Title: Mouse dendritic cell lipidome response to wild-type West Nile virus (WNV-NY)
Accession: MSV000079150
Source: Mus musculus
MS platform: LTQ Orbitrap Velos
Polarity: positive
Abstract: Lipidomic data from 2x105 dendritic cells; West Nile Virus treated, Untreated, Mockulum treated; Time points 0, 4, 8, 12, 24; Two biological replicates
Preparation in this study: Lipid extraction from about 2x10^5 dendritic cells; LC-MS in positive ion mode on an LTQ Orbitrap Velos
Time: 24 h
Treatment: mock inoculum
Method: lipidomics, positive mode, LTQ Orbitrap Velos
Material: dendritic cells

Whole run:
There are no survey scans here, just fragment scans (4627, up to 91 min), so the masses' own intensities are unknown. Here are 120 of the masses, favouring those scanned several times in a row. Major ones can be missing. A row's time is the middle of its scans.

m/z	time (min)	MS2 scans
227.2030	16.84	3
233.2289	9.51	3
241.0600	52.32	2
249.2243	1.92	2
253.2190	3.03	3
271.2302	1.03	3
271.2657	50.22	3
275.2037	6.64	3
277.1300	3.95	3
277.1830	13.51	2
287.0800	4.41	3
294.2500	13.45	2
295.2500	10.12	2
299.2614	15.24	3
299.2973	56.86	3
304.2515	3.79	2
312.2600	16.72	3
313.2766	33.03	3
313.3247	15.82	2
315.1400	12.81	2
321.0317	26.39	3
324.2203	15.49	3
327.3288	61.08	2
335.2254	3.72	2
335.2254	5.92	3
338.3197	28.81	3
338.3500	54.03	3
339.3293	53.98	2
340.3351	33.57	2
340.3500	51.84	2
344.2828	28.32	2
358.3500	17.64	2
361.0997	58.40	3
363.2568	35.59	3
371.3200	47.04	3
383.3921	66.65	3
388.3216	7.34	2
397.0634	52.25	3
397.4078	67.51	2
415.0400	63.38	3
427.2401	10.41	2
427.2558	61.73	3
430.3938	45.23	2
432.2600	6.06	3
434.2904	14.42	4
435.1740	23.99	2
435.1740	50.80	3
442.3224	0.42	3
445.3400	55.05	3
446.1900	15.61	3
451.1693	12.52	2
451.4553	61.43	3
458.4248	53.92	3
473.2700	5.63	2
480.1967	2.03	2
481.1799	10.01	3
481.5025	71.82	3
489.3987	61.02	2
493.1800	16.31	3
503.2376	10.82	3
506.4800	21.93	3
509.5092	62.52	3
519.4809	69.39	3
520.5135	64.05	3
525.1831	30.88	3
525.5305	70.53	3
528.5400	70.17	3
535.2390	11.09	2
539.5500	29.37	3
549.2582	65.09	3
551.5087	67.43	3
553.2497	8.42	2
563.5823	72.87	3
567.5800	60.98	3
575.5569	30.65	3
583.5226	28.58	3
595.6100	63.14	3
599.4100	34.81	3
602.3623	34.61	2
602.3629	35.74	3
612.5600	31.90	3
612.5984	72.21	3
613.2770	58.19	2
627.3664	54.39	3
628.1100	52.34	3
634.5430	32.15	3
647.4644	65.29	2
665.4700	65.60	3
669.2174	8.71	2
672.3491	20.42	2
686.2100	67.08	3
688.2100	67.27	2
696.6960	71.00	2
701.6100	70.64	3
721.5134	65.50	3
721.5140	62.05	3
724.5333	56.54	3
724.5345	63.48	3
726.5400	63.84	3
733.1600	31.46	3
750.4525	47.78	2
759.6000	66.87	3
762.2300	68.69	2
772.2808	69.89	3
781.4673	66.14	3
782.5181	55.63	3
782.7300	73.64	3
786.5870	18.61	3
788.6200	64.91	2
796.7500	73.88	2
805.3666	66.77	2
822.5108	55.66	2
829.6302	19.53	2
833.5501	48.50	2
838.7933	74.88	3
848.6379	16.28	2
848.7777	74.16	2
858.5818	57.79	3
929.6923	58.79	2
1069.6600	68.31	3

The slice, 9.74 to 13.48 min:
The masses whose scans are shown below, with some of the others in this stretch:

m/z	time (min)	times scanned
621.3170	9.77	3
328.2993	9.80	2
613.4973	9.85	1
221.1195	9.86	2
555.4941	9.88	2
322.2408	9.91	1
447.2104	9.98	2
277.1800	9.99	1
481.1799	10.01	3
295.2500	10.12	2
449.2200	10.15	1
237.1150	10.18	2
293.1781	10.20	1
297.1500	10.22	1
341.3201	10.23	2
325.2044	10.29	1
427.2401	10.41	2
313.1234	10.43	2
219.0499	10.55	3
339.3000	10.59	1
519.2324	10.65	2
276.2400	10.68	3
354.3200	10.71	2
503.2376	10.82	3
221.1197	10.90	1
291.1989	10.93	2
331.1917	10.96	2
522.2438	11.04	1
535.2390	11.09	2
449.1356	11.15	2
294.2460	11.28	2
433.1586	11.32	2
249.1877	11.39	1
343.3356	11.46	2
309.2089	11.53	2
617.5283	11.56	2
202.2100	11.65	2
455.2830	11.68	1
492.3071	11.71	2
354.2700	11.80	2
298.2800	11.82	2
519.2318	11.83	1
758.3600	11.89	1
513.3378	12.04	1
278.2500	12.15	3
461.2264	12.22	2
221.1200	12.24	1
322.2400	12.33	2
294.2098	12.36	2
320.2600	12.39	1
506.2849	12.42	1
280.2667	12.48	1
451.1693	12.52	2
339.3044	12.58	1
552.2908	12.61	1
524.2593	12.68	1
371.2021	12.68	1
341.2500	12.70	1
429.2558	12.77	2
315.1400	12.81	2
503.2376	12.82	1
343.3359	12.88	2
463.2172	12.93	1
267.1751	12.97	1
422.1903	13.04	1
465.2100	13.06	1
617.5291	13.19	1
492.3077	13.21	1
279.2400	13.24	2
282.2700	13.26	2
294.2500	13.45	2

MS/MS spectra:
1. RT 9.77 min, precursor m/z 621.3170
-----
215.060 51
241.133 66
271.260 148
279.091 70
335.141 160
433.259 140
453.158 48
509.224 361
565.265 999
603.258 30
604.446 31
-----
Ion formula C33H51O7P2+; adduct and structure open. This scan alone may not settle the call.

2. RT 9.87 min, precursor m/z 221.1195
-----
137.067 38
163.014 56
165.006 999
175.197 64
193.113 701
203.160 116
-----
Ion formula C13H17O3+; adduct and structure open. This scan alone may not settle the call. Some main peaks are unassigned, so the spectrum may be mixed.

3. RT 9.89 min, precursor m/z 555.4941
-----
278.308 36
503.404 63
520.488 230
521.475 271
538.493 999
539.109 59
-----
Ion formula probably C36H63N2O2+. This ion alone may not settle the call. Some main peaks are unassigned, so the spectrum may be mixed.

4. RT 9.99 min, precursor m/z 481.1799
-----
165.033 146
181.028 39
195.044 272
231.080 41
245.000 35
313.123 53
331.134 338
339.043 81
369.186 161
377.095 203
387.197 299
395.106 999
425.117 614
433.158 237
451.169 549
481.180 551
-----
Mass differences fit CH2O to 451.169, C4H8 to 425.117. Formula: undetermined. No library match.

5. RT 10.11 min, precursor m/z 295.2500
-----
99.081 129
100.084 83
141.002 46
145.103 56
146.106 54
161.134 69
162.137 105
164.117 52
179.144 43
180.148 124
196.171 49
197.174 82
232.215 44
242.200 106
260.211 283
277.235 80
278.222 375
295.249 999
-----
Mass differences fit NH3 to 278.222, H2O + NH3 to 260.211. Ranked ion formulas (unconfirmed): C14H32N4NaO+ 0.14. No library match.

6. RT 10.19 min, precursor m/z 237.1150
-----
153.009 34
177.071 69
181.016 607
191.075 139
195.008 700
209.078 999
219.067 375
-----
Ion formula C13H17O4+; adduct and structure open. This scan alone may not settle the call. Some main peaks are unassigned, so the spectrum may be mixed.

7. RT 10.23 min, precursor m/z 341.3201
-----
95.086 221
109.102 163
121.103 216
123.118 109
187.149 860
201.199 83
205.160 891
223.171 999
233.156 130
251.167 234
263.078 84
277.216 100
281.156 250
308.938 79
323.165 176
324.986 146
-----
Small ions: 123.118 C9H15+, 121.103 C9H13+, 109.102 C8H13+, 95.086 C7H11+. Ranked ion formulas (unconfirmed): C20H41N2O2+ 0.14. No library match.

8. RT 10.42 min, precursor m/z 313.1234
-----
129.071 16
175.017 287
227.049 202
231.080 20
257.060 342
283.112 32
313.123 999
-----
Mass differences fit C4H8 to 257.060. Ranked ion formulas (unconfirmed): C15H22O5P+ 0.13. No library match.

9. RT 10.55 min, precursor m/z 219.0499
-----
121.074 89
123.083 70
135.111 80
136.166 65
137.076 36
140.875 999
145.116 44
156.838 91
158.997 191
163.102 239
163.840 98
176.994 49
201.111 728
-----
Ion formula C12H11O2S+; adduct and structure open. This scan alone may not settle the call. Some main peaks are unassigned, so the spectrum may be mixed.

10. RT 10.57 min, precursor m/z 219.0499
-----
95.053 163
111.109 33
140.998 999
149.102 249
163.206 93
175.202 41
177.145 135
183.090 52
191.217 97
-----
Ion formula C12H11O2S+; adduct and structure open. This scan alone may not settle the call.

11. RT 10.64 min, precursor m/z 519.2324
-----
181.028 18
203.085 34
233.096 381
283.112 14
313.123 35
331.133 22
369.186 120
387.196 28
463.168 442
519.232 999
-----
Mass differences fit C4H8 to 463.168. Ranked ion formulas (unconfirmed): C24H41O8P2+ 0.30. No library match.

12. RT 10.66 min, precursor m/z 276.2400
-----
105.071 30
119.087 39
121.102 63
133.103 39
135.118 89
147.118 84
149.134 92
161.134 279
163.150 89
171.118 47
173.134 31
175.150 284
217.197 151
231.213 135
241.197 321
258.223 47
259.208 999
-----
Formula: undetermined. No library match.

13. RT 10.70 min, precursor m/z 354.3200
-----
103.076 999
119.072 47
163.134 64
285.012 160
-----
Small ions: 103.076 C5H11O2+. Formula: undetermined. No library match.

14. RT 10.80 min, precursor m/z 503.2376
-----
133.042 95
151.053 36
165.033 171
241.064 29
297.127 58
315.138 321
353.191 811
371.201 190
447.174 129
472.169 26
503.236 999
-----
Mass differences fit C4H8 to 447.174. Ranked ion formulas (unconfirmed): C24H41O7P2+ 0.57. If right, neutral C24H40O7P2, [M+H]+. Under C24H41O7P2+: fragments: 447.174 C20H33O7P2+, 353.191 C19H30O4P+, 297.127 C15H22O4P+, 165.033 C5H10O4P+, 151.053 C5H12O3P+. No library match.

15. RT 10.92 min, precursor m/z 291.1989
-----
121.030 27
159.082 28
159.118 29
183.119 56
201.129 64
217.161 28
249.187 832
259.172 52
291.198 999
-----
Ion formula C18H27O3+; adduct and structure open.
Peak assignments: 291.198 = C18H27O3+ (precursor) | 259.172 = C17H23O2+ loss of CH4O | 249.187 = C16H25O2+ loss of C2H2O | 201.129 = C14H17O+ loss of C4H10O2

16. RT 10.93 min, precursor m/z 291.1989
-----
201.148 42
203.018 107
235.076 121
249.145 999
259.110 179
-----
Ion formula C18H27O3+; adduct and structure open. This scan alone may not settle the call. Some main peaks are unassigned, so the spectrum may be mixed.

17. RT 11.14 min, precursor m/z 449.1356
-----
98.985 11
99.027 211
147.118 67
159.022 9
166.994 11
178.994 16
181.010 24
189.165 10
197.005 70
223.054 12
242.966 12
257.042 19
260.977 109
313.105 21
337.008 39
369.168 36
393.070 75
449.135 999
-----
Mass differences fit HPO3 to 369.168. Small ions: 147.118 C11H15+. Formula: undetermined. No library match.

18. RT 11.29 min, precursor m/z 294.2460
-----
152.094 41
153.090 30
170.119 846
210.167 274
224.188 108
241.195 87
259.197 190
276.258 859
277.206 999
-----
Ion formula C18H32NO2+; adduct and structure open. This scan alone may not settle the call.

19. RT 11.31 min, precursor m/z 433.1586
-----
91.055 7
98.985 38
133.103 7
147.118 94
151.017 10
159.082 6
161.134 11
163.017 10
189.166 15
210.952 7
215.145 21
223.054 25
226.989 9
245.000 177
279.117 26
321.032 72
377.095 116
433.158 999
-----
Mass differences fit C4H8 to 377.095. Small ions: 161.134 C12H17+, 147.118 C11H15+. Ranked ion formulas (unconfirmed): C19H31O7P2+ 0.14. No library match.

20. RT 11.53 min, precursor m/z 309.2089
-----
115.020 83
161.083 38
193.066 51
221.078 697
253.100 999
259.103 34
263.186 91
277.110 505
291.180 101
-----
Ion formula C18H29O4+; adduct and structure open. This scan alone may not settle the call. Some main peaks are unassigned, so the spectrum may be mixed.

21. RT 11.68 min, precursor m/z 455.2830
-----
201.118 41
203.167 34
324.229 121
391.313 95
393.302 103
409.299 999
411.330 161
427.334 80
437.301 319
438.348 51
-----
Ion formula probably C28H39O5+. This scan alone may not settle the call. Some main peaks are unassigned, so the spectrum may be mixed.

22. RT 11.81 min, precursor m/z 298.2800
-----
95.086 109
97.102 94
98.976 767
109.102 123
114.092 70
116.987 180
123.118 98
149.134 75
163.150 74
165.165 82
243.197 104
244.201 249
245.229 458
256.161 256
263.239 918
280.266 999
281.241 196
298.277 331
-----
Small ions: 97.102 C7H13+, 95.086 C7H11+. Formula: undetermined. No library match.

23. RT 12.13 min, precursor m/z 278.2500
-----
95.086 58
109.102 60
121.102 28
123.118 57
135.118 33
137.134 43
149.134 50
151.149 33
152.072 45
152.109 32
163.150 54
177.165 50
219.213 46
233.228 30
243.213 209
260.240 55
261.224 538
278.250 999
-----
A weak lead: FA 18:3 amide, C18H31NO, [M+H]+.
Peak assignments: 278.250 = C18H32NO+ (precursor) | 261.224 = C18H29O+ loss of NH3 | 260.240 = C18H30N+ loss of H2O | 243.213 = C18H27+ loss of H2O + NH3 | 233.228 = C17H29+ loss of CH3NO | 219.213 = C16H27+ loss of C2H5NO | 177.165 = C13H21+ | 163.150 = C12H19+ | 152.109 = C9H14NO+ | 151.149 = C11H19+ | 149.134 = C11H17+ | 137.134 = C10H17+ | 135.118 = C10H15+ | 123.118 = C9H15+ | 121.102 = C9H13+ | 109.102 = C8H13+ | 95.086 = C7H11+

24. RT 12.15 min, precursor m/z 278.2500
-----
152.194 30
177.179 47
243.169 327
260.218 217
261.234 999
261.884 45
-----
Ion formula C18H32NO+; adduct and structure open. This scan alone may not settle the call. Some main peaks are unassigned, so the spectrum may be mixed.

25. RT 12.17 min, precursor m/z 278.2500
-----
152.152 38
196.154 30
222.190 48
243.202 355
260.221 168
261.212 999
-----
Ion formula C18H32NO+; adduct and structure open. This scan alone may not settle the call. Some main peaks are unassigned, so the spectrum may be mixed.

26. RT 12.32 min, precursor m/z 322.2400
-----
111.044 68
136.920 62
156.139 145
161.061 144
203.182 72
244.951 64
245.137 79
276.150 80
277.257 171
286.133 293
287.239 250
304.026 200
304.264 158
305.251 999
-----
Ion formula C19H32NO3+; adduct and structure open. This scan alone may not settle the call.

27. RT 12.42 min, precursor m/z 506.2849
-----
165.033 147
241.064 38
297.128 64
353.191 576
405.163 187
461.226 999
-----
Mass differences fit C2H7N to 461.226. Ranked ion formulas (unconfirmed): C24H46NO6P2+ 0.20. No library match.

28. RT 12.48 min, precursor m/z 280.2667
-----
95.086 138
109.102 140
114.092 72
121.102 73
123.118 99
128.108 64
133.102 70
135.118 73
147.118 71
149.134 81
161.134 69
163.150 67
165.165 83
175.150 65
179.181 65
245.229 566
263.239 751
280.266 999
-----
Ion formula C18H34NO+; adduct and structure open.
Peak assignments: 280.266 = C18H34NO+ (precursor) | 263.239 = C18H31O+ loss of NH3 | 245.229 = C18H29+ loss of H2O + NH3 | 179.181 = C13H23+ | 165.165 = C12H21+ | 163.150 = C12H19+ | 149.134 = C11H17+ | 147.118 = C11H15+ | 135.118 = C10H15+ | 133.102 = C10H13+ | 128.108 = C7H14NO+ | 123.118 = C9H15+ | 121.102 = C9H13+ | 114.092 = C6H12NO+ | 109.102 = C8H13+ | 95.086 = C7H11+

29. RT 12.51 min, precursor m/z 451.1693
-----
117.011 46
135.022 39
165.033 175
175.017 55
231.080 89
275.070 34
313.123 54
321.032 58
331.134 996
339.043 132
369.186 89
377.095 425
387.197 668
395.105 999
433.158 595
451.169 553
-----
Mass differences fit H2O to 433.158, C4H8 to 395.105. Ranked ion formulas (unconfirmed): C19H33O8P2+ 0.51. If right, neutral C19H32O8P2, [M+H]+. Under C19H33O8P2+: assigned product ions: 433.158 C19H31O7P2+, 395.105 C15H25O8P2+, 377.095 C15H23O7P2+, 369.186 C19H30O5P+, 339.043 C11H17O8P2+, 321.032 C11H15O7P2+, 313.123 C15H22O5P+, 231.080 C10H16O4P+, 175.017 C6H8O4P+, 165.033 C5H10O4P+. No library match.

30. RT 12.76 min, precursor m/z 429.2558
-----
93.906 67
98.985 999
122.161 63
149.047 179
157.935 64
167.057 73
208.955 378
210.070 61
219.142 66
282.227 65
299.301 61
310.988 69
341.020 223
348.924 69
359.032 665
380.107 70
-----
Small ions: 167.057 C6H7N4O2+, 149.047 C6H5N4O+. Formula: undetermined. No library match.

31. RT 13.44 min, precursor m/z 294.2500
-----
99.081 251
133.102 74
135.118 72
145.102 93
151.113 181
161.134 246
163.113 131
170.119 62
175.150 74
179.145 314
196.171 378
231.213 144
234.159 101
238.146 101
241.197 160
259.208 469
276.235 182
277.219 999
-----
Formula: undetermined. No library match.

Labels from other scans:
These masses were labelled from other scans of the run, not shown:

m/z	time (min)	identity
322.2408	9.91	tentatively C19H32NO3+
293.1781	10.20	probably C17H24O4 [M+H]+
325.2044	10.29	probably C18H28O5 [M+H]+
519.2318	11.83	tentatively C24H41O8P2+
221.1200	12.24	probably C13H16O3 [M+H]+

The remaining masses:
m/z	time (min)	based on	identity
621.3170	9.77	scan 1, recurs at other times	probably C33H51O7P2+ (perhaps background, or a peak's tail)
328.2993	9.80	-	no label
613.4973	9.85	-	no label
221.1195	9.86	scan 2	probably C13H17O3+ (the spectrum may be mixed)
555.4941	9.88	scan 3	tentatively C36H63N2O2+ (the spectrum may be mixed)
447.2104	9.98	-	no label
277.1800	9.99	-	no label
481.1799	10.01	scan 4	no label
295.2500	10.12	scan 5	no label
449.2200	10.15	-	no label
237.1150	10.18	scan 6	probably C13H17O4+ (the spectrum may be mixed)
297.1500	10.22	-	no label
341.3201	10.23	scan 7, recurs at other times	no label (perhaps background, or a peak's tail)
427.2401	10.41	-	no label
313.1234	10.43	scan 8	no label
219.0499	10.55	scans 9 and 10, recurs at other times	probably C12H11O2S+ (the spectrum may be mixed) (perhaps background, or a peak's tail)
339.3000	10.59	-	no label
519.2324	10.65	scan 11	no label
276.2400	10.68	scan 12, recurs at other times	no label (perhaps background, or a peak's tail)
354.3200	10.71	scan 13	no label
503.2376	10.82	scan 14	no label
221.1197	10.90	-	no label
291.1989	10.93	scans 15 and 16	C18H27O3+
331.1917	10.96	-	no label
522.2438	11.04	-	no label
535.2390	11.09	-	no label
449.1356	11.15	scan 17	no label
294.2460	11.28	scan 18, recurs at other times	probably C18H32NO2+ (perhaps background, or a peak's tail)
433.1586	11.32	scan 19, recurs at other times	no label (perhaps background, or a peak's tail)
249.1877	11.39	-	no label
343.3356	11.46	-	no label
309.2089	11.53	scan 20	probably C18H29O4+ (the spectrum may be mixed)
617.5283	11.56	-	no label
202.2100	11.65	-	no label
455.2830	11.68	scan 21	tentatively C28H39O5+ (the spectrum may be mixed)
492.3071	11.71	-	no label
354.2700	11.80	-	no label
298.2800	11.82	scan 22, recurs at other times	no label (perhaps background, or a peak's tail)
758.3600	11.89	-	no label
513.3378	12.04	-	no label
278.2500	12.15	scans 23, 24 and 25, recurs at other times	tentatively FA 18:3 amide, C18H31NO [M+H]+ (perhaps background, or a peak's tail)
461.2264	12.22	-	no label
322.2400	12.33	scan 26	probably C19H32NO3+
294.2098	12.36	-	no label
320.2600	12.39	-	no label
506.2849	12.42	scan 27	no label
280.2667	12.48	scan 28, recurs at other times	C18H34NO+ (perhaps background, or a peak's tail)
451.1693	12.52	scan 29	no label
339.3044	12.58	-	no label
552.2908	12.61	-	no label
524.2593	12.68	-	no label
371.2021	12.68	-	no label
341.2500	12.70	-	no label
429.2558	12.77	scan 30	no label
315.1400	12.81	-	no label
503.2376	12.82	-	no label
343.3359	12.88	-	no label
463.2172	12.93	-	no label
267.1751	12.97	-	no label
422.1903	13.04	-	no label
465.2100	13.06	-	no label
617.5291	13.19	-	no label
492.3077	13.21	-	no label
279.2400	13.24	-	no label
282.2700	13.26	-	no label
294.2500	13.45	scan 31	no label